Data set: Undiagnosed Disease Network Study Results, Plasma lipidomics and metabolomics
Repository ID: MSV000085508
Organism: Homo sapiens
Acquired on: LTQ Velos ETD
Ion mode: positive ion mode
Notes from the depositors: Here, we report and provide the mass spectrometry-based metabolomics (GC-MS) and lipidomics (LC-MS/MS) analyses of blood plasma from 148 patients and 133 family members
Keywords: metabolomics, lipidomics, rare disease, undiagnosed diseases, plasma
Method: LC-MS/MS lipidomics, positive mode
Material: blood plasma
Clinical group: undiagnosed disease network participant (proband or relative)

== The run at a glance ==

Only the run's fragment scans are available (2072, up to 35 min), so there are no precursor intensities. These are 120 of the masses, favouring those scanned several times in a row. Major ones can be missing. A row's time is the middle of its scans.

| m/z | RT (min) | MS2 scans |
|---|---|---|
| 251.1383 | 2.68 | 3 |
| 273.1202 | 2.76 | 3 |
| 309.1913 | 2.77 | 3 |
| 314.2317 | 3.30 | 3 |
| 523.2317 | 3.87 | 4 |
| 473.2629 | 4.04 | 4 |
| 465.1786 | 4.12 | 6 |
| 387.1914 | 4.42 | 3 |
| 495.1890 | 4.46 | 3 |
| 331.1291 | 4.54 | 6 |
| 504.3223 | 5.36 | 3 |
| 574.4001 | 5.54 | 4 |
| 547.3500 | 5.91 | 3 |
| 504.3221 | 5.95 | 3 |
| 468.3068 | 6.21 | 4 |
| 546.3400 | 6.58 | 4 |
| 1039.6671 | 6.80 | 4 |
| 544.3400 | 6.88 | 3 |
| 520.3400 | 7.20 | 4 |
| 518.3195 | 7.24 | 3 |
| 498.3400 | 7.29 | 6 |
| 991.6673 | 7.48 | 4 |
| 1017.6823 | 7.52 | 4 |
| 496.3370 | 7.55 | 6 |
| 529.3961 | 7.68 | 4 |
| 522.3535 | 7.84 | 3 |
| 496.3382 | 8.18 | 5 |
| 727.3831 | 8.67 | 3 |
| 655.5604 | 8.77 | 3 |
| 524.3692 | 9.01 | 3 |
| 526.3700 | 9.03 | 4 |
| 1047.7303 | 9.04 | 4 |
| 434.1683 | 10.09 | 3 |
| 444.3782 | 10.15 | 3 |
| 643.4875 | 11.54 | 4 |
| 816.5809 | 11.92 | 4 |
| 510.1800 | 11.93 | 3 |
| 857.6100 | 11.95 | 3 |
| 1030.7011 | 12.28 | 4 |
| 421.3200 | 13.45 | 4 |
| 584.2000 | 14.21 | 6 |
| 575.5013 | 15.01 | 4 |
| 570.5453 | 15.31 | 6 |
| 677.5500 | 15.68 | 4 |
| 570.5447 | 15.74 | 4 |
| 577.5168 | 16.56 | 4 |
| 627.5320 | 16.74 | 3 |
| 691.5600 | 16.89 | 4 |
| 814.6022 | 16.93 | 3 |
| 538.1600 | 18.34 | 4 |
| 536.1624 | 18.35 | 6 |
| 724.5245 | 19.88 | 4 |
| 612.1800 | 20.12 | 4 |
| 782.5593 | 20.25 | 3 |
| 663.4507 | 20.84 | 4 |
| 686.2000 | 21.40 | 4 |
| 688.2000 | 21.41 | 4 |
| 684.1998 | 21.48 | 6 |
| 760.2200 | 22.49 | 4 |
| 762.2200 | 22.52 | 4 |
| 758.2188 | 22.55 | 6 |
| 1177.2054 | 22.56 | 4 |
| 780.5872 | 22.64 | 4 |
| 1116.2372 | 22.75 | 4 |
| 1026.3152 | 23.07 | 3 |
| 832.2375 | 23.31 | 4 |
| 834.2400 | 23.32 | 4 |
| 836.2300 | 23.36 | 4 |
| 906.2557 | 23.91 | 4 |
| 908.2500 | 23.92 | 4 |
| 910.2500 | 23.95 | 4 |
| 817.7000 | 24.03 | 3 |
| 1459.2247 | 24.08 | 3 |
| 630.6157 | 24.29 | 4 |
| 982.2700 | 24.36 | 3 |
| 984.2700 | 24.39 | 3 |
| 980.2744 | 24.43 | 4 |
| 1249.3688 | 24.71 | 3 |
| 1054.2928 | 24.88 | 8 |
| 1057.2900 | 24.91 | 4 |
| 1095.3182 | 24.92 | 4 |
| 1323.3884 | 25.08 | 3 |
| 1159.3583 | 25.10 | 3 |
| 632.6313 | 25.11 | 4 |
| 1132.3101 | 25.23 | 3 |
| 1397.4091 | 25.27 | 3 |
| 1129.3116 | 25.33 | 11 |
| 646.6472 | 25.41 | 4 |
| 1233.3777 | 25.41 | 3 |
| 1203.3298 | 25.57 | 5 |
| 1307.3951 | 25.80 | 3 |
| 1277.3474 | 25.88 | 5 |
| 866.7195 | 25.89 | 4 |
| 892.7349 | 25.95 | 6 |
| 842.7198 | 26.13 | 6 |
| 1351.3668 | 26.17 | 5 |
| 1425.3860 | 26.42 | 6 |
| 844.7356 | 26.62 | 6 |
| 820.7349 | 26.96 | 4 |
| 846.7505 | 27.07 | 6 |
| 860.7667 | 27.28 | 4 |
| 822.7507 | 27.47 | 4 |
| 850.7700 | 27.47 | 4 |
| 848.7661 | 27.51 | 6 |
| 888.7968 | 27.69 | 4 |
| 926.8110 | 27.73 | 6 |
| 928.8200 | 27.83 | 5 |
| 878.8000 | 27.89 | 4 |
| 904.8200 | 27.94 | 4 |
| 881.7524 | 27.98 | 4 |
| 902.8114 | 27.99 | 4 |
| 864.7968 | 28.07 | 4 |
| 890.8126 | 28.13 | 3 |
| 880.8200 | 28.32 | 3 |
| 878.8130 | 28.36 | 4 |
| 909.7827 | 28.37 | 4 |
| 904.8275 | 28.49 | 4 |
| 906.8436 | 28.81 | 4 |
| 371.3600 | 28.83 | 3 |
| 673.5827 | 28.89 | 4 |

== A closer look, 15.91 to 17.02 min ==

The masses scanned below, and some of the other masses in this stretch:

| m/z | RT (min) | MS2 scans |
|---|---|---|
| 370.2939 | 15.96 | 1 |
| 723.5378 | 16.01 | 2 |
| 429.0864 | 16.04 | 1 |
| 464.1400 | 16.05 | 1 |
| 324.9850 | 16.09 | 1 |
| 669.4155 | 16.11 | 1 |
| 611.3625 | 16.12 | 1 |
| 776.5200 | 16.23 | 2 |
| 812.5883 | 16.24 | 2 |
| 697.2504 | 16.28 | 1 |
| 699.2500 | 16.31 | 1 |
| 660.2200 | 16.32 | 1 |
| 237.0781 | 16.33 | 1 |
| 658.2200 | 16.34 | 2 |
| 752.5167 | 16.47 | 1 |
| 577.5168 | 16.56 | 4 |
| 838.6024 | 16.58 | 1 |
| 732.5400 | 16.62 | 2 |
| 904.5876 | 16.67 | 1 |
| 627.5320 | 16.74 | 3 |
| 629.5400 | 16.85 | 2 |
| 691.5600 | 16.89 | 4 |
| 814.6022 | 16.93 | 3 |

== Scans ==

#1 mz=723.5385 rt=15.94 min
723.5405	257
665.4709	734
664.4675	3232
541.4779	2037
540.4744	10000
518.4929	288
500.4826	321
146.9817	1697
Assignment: A weak lead: SM 34:2;O2, C39H77N2O6P, [M+Na]+.
Annotated peaks: 146.9817: C2H5NaO4P+ | 664.4675: C36H68NNaO6P+ | 723.5405: C39H77N2NaO6P+ precursor

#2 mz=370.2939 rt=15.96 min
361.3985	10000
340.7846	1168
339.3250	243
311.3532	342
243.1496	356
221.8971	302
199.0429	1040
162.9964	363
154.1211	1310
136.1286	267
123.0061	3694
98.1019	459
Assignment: Tentative composition C21H40NO4+. This scan alone may not settle the call. Much of the strong signal is not assigned to this ion.

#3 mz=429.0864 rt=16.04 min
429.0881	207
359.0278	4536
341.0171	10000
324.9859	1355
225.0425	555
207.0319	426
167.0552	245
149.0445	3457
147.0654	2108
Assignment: Likely siloxane background ion.

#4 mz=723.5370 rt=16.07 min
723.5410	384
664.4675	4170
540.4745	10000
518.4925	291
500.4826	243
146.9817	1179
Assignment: A weak lead: SM 34:2;O2, C39H77N2O6P, [M+Na]+.
Annotated peaks: 146.9817: C2H5NaO4P+ | 664.4675: C36H68NNaO6P+ | 723.5410: C39H77N2NaO6P+ precursor

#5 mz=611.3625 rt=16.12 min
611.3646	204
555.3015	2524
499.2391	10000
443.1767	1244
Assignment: Tentative composition C40H52O3P+. Class: Benzene and substituted derivatives.
Structure candidates for C40H51O3P [M+H]+, most likely first: CC(C)(C)c1ccc(OP(Oc2ccc(-c3ccccc3)cc2)Oc2ccc(C(C)(C)C)cc2C(C)(C)C)c(C(C)(C)C)c1 (in silico) (0.10) | not listed (0.90)
Annotated peaks: 443.1767: C28H28O3P+ | 499.2391: C32H36O3P+ | 555.3015: C36H44O3P+ | 611.3646: C40H52O3P+ precursor

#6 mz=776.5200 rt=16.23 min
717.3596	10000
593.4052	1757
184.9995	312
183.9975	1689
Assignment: The ion is C42H76NNaO8P+. This scan alone may not settle the call. Much of the strong signal is not assigned to this ion.

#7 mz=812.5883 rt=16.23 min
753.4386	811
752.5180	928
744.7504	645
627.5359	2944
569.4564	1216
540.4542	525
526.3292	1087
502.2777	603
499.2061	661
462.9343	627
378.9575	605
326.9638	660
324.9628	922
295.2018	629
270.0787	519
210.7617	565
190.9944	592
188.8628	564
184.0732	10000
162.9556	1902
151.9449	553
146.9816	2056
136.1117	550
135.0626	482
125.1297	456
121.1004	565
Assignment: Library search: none. Formula: undetermined. Low-mass fragments fit 136.1117 C9H14N+, 121.1004 C9H13+.

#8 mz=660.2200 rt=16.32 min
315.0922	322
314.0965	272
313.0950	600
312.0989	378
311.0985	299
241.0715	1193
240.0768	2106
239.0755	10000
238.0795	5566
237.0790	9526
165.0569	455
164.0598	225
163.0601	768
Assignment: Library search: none. Formula: undetermined.

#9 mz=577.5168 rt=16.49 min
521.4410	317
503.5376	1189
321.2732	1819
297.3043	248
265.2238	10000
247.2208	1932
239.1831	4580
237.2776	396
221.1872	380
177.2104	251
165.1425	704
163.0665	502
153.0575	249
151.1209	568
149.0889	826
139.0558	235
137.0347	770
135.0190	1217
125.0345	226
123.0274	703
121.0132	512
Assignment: The ion is C37H69O4+. This scan alone may not settle the call. Much of the strong signal is not assigned to this ion.

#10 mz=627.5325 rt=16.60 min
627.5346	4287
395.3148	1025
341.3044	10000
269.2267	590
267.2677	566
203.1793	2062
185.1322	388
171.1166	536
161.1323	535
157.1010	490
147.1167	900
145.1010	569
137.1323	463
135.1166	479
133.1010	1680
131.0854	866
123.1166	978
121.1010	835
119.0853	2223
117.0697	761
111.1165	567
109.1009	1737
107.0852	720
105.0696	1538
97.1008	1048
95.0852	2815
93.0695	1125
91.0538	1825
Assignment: Tentative composition C41H71O4+.
Annotated peaks: 91.0538: C7H7+ | 93.0695: C7H9+ | 95.0852: C7H11+ | 97.1008: C7H13+ | 105.0696: C8H9+ | 107.0852: C8H11+ | 109.1009: C8H13+ | 111.1165: C8H15+ | 117.0697: C9H9+ | 119.0853: C9H11+ | 121.1010: C9H13+ | 123.1166: C9H15+ | 131.0854: C10H11+ | 133.1010: C10H13+ | 135.1166: C10H15+ | 137.1323: C10H17+ | 145.1010: C11H13+ | 147.1167: C11H15+ | 157.1010: C12H13+ | 161.1323: C12H17+ | 171.1166: C13H15+ | 203.1793: C15H23+ | 267.2677: C18H35O+ | 269.2267: C20H29+ | 341.3044: C21H41O3+ | 395.3148: C24H43O4+ | 627.5346: C41H71O4+ precursor

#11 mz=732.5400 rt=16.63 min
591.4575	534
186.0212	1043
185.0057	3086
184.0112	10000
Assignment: Tentative composition C40H77NO8P+. What was isolated is the M+2 isotope of that ion.

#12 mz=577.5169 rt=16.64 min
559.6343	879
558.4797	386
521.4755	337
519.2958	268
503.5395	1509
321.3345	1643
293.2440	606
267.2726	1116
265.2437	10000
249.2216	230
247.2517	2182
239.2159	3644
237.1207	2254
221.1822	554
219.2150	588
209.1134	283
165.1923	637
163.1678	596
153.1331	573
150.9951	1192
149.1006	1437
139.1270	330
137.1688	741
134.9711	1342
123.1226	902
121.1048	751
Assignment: The ion is C37H69O4+. This scan alone may not settle the call.

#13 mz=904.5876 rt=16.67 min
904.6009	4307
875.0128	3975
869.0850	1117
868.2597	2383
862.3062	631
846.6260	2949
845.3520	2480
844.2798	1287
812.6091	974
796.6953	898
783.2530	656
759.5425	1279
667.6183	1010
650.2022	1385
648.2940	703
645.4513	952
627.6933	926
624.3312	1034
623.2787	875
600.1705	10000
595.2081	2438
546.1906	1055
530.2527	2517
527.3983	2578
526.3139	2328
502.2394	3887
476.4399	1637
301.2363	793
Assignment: Tentative composition C47H87NO13P+. Much of the strong signal is not assigned to this ion.

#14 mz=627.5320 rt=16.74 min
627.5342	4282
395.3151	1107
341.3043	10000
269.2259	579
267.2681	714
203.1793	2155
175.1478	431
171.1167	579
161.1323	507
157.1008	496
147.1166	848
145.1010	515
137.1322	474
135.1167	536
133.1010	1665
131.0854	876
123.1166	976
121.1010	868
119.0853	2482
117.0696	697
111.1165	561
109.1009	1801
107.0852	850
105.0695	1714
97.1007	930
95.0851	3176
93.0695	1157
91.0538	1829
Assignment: Tentative composition C41H71O4+.
Annotated peaks: 91.0538: C7H7+ | 93.0695: C7H9+ | 95.0851: C7H11+ | 97.1007: C7H13+ | 105.0695: C8H9+ | 107.0852: C8H11+ | 109.1009: C8H13+ | 111.1165: C8H15+ | 117.0696: C9H9+ | 119.0853: C9H11+ | 121.1010: C9H13+ | 123.1166: C9H15+ | 131.0854: C10H11+ | 133.1010: C10H13+ | 135.1167: C10H15+ | 137.1322: C10H17+ | 145.1010: C11H13+ | 147.1166: C11H15+ | 157.1008: C12H13+ | 161.1323: C12H17+ | 171.1167: C13H15+ | 175.1478: C13H19+ | 203.1793: C15H23+ | 267.2681: C18H35O+ | 269.2259: C20H29+ | 341.3043: C21H41O3+ | 395.3151: C24H43O4+ | 627.5342: C41H71O4+ precursor

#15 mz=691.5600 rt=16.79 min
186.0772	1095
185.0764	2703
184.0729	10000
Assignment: Likely inorganic or metal-containing ion. This scan alone may not settle the call.

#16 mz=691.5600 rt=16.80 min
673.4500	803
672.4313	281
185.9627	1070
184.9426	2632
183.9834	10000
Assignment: Likely inorganic or metal-containing ion.

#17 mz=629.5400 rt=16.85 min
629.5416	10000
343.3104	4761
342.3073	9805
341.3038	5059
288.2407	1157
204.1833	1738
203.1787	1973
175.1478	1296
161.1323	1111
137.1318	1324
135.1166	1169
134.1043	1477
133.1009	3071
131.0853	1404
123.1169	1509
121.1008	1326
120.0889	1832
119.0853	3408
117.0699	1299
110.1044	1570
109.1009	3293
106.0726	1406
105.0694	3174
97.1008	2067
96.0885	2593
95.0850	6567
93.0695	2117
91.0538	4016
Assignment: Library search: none. Formula: undetermined. Low-mass fragments fit 161.1323 C12H17+, 137.1318 C10H17+, 135.1166 C10H15+, 133.1009 C10H13+, 131.0853 C10H11+, 123.1169 C9H15+, 121.1008 C9H13+, 119.0853 C9H11+, 117.0699 C9H9+, 109.1009 C8H13+, 105.0694 C8H9+, 97.1008 C7H13+, 95.0850 C7H11+, 93.0695 C7H9+, 91.0538 C7H7+. Often a marker: 91.0538 (benzyl or tropylium); isomers are possible.

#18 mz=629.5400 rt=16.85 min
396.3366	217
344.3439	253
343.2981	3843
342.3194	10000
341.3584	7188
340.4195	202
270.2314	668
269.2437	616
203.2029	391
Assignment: Tentative composition C41H71O4+. What was isolated is the M+2 isotope of that ion.

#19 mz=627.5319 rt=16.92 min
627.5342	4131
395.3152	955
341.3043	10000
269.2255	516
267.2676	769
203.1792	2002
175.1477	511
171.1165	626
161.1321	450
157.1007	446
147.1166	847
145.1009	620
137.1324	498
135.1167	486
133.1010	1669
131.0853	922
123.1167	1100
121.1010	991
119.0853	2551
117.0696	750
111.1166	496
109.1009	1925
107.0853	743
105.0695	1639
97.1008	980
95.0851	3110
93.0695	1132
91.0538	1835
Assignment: Tentative composition C41H71O4+.
Annotated peaks: 91.0538: C7H7+ | 93.0695: C7H9+ | 95.0851: C7H11+ | 97.1008: C7H13+ | 105.0695: C8H9+ | 107.0853: C8H11+ | 109.1009: C8H13+ | 111.1166: C8H15+ | 117.0696: C9H9+ | 119.0853: C9H11+ | 121.1010: C9H13+ | 123.1167: C9H15+ | 131.0853: C10H11+ | 133.1010: C10H13+ | 135.1167: C10H15+ | 137.1324: C10H17+ | 145.1009: C11H13+ | 147.1166: C11H15+ | 157.1007: C12H13+ | 161.1321: C12H17+ | 171.1165: C13H15+ | 175.1477: C13H19+ | 203.1792: C15H23+ | 267.2676: C18H35O+ | 269.2255: C20H29+ | 341.3043: C21H41O3+ | 395.3152: C24H43O4+ | 627.5342: C41H71O4+ precursor

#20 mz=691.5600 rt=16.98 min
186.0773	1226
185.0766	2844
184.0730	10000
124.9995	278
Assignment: Likely inorganic or metal-containing ion. This scan alone may not settle the call.

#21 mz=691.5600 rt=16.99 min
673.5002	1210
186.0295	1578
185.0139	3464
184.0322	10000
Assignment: Likely inorganic or metal-containing ion. This scan alone may not settle the call.

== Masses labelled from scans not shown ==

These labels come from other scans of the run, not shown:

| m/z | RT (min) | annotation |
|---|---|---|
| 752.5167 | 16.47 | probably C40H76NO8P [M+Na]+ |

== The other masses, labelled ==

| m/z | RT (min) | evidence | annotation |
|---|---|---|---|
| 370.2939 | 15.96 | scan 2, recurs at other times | tentatively C21H40NO4+ (the spectrum may be mixed) (perhaps background, or a peak's tail) |
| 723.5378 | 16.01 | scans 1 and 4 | tentatively SM 34:2;O2, C39H77N2O6P [M+Na]+ |
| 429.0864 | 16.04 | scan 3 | probably a siloxane background ion |
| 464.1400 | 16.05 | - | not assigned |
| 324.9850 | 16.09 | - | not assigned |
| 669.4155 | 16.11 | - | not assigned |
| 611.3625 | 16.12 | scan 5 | tentatively C40H52O3P+ |
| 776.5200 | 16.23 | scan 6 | probably C42H76NNaO8P+ (the spectrum may be mixed) |
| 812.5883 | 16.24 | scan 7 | not assigned |
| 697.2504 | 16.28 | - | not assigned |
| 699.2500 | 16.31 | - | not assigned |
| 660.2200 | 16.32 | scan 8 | not assigned |
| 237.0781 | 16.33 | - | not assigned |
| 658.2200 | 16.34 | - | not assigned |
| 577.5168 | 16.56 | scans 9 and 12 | probably C37H69O4+ (the spectrum may be mixed) |
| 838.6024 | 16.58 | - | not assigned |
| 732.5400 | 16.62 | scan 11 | perhaps an isotope peak of C40H77NO8P+ |
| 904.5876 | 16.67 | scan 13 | tentatively C47H87NO13P+ (the spectrum may be mixed) |
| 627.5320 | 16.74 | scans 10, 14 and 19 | tentatively C41H71O4+ |
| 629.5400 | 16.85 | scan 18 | perhaps an isotope peak of C41H71O4+ |
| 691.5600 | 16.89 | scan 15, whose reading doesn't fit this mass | not assigned |
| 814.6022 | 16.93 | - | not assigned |